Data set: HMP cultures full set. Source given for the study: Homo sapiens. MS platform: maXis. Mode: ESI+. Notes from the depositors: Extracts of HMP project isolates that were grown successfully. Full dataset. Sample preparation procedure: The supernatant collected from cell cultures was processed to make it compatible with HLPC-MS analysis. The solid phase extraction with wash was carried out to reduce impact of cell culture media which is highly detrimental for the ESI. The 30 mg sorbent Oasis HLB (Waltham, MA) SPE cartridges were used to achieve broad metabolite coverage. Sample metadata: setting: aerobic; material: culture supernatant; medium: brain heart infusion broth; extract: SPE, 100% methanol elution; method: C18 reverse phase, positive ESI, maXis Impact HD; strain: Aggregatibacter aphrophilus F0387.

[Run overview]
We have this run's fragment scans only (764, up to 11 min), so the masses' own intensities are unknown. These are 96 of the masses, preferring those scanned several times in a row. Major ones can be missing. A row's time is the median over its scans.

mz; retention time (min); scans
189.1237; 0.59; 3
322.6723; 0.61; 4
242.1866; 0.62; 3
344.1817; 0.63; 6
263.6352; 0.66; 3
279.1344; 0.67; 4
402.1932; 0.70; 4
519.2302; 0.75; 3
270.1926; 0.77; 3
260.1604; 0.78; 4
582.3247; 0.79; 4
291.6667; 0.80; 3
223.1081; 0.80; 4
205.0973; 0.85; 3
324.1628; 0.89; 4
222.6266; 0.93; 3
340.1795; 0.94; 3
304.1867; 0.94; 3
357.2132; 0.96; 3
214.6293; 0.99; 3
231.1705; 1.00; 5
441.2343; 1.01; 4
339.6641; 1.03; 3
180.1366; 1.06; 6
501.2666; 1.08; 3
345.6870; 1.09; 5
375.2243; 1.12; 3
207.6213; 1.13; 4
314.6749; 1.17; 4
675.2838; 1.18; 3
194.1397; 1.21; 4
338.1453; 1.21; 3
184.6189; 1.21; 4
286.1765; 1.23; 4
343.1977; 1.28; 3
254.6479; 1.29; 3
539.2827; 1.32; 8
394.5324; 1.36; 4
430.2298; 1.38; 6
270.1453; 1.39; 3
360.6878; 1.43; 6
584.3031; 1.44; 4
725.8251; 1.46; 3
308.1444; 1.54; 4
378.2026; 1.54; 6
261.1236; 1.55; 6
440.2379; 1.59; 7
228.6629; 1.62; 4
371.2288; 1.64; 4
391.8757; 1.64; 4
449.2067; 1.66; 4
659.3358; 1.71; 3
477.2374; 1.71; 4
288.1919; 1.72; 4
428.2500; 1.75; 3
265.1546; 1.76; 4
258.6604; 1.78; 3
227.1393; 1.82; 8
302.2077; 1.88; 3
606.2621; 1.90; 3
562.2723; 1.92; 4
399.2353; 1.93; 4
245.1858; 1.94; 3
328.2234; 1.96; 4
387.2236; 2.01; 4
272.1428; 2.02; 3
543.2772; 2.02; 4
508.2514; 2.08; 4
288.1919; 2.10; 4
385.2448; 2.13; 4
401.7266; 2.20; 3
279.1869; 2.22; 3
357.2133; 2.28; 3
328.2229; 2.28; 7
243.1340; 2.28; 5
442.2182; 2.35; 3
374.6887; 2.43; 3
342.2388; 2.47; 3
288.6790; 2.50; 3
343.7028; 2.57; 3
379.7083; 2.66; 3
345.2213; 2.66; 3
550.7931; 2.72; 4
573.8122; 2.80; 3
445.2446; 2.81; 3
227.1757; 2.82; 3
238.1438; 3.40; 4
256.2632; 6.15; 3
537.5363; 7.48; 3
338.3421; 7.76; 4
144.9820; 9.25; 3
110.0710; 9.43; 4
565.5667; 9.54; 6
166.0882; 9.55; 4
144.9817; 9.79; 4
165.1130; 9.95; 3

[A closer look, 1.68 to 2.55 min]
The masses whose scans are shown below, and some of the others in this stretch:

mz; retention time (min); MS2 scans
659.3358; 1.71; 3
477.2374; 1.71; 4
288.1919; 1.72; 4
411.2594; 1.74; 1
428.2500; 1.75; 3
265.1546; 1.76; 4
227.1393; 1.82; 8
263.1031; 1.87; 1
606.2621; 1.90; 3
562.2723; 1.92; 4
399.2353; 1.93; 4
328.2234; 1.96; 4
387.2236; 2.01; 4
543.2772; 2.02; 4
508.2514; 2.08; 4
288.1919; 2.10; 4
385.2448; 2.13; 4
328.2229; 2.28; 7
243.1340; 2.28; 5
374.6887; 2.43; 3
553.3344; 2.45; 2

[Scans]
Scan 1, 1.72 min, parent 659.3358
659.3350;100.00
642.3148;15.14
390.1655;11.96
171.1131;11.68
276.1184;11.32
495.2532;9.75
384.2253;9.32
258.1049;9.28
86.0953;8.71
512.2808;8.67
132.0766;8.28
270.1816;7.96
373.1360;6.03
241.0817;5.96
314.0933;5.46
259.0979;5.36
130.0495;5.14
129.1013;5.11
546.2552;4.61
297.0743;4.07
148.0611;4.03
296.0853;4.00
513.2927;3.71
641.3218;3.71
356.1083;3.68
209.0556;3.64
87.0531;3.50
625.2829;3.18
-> C27H47N8O11+; most likely C27H46N8O11 as [M+H]+. No structure assigned. Likely class: Polypeptides.
Peak formulas, by exact mass:
86.0953 = C5H12N+
130.0495 = C5H8NO3+
132.0766 = C4H10N3O2+
171.1131 = C8H15N2O2+
270.1816 = C13H24N3O3+
373.1360 = C14H21N4O8+
390.1655 = C19H24N3O6+
546.2552 = C26H36N5O8+
641.3218 = C27H45N8O10+ (loss of H2O)
659.3350 = C27H47N8O11+ precursor

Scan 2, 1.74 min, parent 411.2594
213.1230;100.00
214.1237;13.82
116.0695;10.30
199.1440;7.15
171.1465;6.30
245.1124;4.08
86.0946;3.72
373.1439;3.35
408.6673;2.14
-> [M+H]+ of C20H34N4O5; probably CC(C)C(N)C(=O)NC(C(=O)N1CCCC1C(=O)N1CCCC1C(=O)O)C(C)C or a near isomer. Likely class: Polypeptides.
Peak formulas, by exact mass:
116.0695 = C5H10NO2+
199.1440 = C10H19N2O2+
213.1230 = C10H17N2O3+ (loss of C10H18N2O2)
245.1124 = C10H17N2O5+ (loss of C10H18N2)

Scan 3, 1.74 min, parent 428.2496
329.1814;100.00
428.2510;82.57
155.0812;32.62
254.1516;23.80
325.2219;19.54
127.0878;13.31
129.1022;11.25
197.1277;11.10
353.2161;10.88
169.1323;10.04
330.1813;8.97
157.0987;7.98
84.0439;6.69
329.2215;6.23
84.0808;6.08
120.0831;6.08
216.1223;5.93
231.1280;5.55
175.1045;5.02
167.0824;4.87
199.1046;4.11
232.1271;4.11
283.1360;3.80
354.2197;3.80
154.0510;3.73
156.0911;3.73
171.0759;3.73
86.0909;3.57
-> [M+H]+ of C19H33N5O6; probably CC(C)C(N)C(=O)N1CCCC1C(=O)NCC(=O)NC(C(=O)NCC(=O)O)C(C)C or a near isomer. Likely class: Polypeptides.
Peak formulas, by exact mass:
84.0439 = C4H6NO+
84.0808 = C5H10N+
155.0812 = C7H11N2O2+
169.1323 = C9H17N2O+
197.1277 = C10H17N2O2+
199.1046 = C4H15N4O5+
232.1271 = C9H18N3O4+ (loss of C10H16N2O2)
254.1516 = C17H20NO+
325.2219 = C16H29N4O3+ (loss of C3H5NO3)
329.1814 = C14H25N4O5+ (loss of C5H9NO)
330.1813 = C18H24N3O3+
353.2161 = C17H29N4O4+ (loss of C2H5NO2)
428.2510 = C19H34N5O6+ precursor

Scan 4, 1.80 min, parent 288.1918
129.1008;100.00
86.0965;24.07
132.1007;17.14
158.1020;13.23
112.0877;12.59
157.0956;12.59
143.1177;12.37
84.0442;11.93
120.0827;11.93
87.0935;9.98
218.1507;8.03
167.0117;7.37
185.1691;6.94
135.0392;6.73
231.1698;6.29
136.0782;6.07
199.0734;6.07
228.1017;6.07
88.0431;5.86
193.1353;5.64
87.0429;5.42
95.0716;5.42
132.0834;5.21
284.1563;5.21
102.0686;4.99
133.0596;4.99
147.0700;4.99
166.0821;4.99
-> C13H26N3O4+; most likely C13H25N3O4 as [M+H]+. No structure assigned. Likely class: Carboxylic acids and derivatives.
Peak formulas, by exact mass:
84.0442 = C4H6NO+
86.0965 = C5H12N+
87.0429 = C4H7O2+
132.1007 = C6H14NO2+ (loss of C7H12N2O2)
133.0596 = C4H9N2O3+ (loss of C9H17NO)
135.0392 = C3H7N2O4+ (loss of C10H19N)
143.1177 = C7H15N2O+ (loss of C6H11NO3)
157.0956 = C7H13N2O2+ (loss of C6H13NO2)
166.0821 = C4H12N3O4+ (loss of C9H14)
231.1698 = C11H23N2O3+ (loss of C2H3NO)
Ranked candidates for C13H25N3O4 [M+H]+:
Gly-Val-Ile, CCC(C)C(NC(=O)C(NC(=O)CN)C(C)C)C(=O)O (0.14)
Gly-Val-Leu, CC(C)CC(NC(=O)C(NC(=O)CN)C(C)C)C(=O)O (0.09)
Gly-Ile-Val, CCC(C)C(NC(=O)CN)C(=O)NC(C(=O)O)C(C)C (0.05)
CCC(C)C(NC(=O)C(NC(N)=O)C(C)CC)C(=O)O (in silico) (0.03)
something else (0.69)

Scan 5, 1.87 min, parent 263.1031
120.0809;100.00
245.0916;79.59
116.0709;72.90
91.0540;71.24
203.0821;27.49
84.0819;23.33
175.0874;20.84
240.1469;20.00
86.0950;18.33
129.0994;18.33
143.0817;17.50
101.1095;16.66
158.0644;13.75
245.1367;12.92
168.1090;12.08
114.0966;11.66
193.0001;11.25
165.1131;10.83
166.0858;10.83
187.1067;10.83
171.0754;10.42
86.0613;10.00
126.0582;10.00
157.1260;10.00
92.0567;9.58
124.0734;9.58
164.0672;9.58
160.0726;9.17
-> C13H15N2O4+; most likely C13H14N2O4 as [M+H]+. No structure assigned.
Peak formulas, by exact mass:
91.0540 = C7H7+ (loss of C6H8N2O4)
116.0709 = C5H10NO2+ (loss of C8H5NO2)
120.0809 = C8H10N+ (loss of C5H5NO4)
143.0817 = C6H11N2O2+ (loss of C7H4O2)
165.1131 = C10H15NO+•
166.0858 = C9H12NO2+ (loss of C4H3NO2)
171.0754 = C7H11N2O3+ (loss of C6H4O)
175.0874 = C10H11N2O+ (loss of C3H4O3)
203.0821 = C11H11N2O2+ (loss of C2H4O2)
245.0916 = C13H13N2O3+ (loss of H2O)
Ranked candidates for C13H14N2O4 [M+H]+:
O=C(O)CC1NC(=O)C(Cc2ccccc2)NC1=O (0.15)
Neothramycin A, COc1cc2c(cc1O)N=CC1CCC(O)N1C2=O (0.04)
something else (0.81)

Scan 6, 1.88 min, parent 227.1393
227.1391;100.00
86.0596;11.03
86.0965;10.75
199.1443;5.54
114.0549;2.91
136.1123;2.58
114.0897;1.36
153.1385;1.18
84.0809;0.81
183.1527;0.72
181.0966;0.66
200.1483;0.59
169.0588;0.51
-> Level 2: cyclo(L-Leu-L-4-Hyp) | C11H18N2O3 | [M+H]+ | CC(C)CC1NC(=O)C2CC(O)CN2C1=O Regioisomers cannot be ruled out by MS2. Belongs to Organic acids and derivatives > Carboxylic acids and derivatives.
Peak formulas, by exact mass:
86.0596 = C4H8NO+ (loss of C7H11NO2)
86.0965 = C5H12N+ (loss of C6H7NO3)
114.0549 = C5H8NO2+ (loss of C6H11NO)
136.1123 = C9H14N+ (loss of C2H5NO3)
153.1385 = C9H17N2+ (loss of C2H2O3)
199.1443 = C10H19N2O2+ (loss of CO)
227.1391 = C11H19N2O3+ precursor

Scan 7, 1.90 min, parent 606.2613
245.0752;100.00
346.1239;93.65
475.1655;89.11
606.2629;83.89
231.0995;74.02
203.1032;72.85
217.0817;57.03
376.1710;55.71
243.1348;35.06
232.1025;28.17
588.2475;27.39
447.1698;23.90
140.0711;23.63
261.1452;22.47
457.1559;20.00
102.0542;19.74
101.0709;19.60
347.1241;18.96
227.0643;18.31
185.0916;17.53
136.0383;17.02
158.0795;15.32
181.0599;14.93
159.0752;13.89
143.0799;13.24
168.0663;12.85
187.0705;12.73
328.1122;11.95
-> C24H40N5O13+; most likely C24H39N5O13 as [M+H]+. No structure assigned.
Peak formulas, by exact mass:
101.0709 = C4H9N2O+
102.0542 = C4H8NO2+
136.0383 = C7H6NO2+
140.0711 = C7H10NO2+
159.0752 = C6H11N2O3+
168.0663 = C8H10NO3+
181.0599 = C8H9N2O3+
185.0916 = C8H13N2O3+
187.0705 = C7H11N2O4+
203.1032 = C8H15N2O4+
217.0817 = C8H13N2O5+
243.1348 = C11H19N2O4+
245.0752 = C9H13N2O6+
261.1452 = C11H21N2O5+
328.1122 = C13H18N3O7+
346.1239 = C13H20N3O8+
376.1710 = C15H26N3O8+
447.1698 = C17H27N4O10+ (loss of C7H13NO3)
475.1655 = C18H27N4O11+ (loss of C6H13NO2)
588.2475 = C24H38N5O12+ (loss of H2O)
606.2629 = C24H40N5O13+ precursor

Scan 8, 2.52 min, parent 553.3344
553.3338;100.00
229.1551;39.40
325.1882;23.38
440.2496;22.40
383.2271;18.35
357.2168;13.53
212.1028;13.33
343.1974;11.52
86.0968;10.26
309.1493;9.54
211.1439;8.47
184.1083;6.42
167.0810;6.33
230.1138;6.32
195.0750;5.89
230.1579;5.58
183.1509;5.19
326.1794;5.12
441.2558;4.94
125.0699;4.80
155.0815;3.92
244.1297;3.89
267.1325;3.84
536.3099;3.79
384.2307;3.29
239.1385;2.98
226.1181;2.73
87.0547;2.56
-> C26H45N6O7+; most likely C26H44N6O7 as [M+H]+. No structure assigned.
Peak formulas, by exact mass:
86.0968 = C5H12N+
87.0547 = C3H7N2O+
125.0699 = C6H9N2O+
155.0815 = C7H11N2O2+
167.0810 = C8H11N2O2+
184.1083 = C8H14N3O2+
195.0750 = C9H11N2O3+
211.1439 = C11H19N2O2+
212.1028 = C9H14N3O3+
226.1181 = C10H16N3O3+
229.1551 = C11H21N2O3+
230.1138 = C9H16N3O4+
239.1385 = C12H19N2O3+
309.1493 = C9H21N6O6+
326.1794 = C14H24N5O4+
343.1974 = C15H27N4O5+
357.2168 = C21H29N2O3+ (loss of C5H16N4O4)
383.2271 = C18H31N4O5+ (loss of C8H14N2O2)
440.2496 = C20H34N5O6+ (loss of C6H11NO)
536.3099 = C26H42N5O7+ (loss of NH3)
553.3338 = C26H45N6O7+ precursor

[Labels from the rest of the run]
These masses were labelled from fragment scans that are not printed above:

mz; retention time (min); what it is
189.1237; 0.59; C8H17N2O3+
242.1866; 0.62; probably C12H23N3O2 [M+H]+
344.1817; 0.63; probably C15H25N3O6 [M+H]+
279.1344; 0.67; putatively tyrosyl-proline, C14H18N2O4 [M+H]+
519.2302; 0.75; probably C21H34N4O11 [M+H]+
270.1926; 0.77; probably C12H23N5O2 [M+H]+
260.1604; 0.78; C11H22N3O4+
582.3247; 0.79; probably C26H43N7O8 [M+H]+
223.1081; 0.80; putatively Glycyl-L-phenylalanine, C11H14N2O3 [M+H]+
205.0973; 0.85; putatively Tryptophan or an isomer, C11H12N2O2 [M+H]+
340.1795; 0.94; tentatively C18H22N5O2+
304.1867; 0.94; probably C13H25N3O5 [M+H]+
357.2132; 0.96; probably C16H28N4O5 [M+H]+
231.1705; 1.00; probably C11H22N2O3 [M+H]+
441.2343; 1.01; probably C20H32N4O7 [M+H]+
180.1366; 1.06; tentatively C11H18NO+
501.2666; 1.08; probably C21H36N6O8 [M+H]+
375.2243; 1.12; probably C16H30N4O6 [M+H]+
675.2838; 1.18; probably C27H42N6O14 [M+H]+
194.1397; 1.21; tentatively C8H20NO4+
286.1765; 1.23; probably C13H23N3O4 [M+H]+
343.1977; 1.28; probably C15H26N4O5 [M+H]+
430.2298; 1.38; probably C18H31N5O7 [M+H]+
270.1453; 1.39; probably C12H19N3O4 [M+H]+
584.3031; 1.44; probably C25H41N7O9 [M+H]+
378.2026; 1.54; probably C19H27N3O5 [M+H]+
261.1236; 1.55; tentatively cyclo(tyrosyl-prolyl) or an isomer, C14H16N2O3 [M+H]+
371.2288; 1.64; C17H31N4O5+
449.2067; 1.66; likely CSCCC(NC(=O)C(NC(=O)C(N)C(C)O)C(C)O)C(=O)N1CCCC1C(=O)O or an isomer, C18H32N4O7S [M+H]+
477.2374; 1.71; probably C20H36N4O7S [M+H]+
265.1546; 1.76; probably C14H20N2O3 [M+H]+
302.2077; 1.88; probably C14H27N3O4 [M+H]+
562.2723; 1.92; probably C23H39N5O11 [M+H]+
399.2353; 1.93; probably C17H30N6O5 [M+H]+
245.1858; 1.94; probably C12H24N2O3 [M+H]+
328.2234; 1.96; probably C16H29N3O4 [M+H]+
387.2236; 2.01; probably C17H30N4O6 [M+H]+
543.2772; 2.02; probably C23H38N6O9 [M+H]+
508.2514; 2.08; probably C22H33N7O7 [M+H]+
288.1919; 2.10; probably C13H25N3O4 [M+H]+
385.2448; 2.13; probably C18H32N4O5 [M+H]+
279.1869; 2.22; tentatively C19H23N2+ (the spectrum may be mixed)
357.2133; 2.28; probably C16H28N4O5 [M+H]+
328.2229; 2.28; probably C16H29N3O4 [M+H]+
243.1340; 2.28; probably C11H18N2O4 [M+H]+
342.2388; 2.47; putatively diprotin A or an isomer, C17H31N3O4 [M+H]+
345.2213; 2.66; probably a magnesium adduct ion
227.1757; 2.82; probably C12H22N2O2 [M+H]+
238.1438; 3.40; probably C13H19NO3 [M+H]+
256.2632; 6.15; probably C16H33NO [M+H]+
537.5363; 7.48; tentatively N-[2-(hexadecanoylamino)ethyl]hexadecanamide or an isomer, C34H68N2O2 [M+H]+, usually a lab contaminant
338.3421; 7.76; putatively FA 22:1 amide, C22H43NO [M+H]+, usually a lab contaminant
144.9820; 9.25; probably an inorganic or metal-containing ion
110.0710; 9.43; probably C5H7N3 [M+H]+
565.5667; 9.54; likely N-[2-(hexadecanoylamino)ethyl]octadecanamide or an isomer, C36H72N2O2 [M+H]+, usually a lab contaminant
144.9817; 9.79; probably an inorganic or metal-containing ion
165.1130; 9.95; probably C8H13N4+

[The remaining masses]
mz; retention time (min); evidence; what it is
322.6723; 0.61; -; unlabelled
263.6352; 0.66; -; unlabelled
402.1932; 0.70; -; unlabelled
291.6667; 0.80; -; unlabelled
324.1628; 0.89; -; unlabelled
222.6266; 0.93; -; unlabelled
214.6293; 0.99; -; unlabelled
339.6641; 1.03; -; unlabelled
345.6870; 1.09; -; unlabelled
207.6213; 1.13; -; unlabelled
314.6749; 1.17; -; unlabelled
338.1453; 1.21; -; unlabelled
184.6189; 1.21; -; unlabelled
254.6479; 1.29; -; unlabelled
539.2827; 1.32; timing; probably [2M+H]+ of the molecule that gives 270.1453 (C12H19N3O4)
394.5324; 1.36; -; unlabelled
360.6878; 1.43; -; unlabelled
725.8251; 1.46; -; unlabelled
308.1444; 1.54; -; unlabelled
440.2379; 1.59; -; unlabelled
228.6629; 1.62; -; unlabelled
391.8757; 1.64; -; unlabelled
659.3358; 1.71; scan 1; probably C27H46N8O11 [M+H]+
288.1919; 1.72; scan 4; probably C13H25N3O4 [M+H]+
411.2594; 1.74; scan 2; likely CC(C)C(N)C(=O)NC(C(=O)N1CCCC1C(=O)N1CCCC1C(=O)O)C(C)C or an isomer, C20H34N4O5 [M+H]+
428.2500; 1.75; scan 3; likely CC(C)C(N)C(=O)N1CCCC1C(=O)NCC(=O)NC(C(=O)NCC(=O)O)C(C)C or an isomer, C19H33N5O6 [M+H]+
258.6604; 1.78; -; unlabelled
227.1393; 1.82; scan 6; putatively cyclo(L-Leu-L-4-Hyp) or an isomer, C11H18N2O3 [M+H]+
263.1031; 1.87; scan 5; probably C13H14N2O4 [M+H]+
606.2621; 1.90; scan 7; probably C24H39N5O13 [M+H]+
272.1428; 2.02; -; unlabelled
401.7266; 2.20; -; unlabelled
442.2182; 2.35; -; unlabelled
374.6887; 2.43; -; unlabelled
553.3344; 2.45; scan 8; probably C26H44N6O7 [M+H]+
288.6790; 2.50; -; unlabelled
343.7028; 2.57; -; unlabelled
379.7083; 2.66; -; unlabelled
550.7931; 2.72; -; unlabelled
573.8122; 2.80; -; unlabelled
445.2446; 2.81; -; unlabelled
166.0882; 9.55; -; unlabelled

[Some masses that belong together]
- At 1.39 min, 2 masses probably come from one molecule, C12H19N3O4: 270.1453 [M+H]+ and 539.2827 [2M+H]+.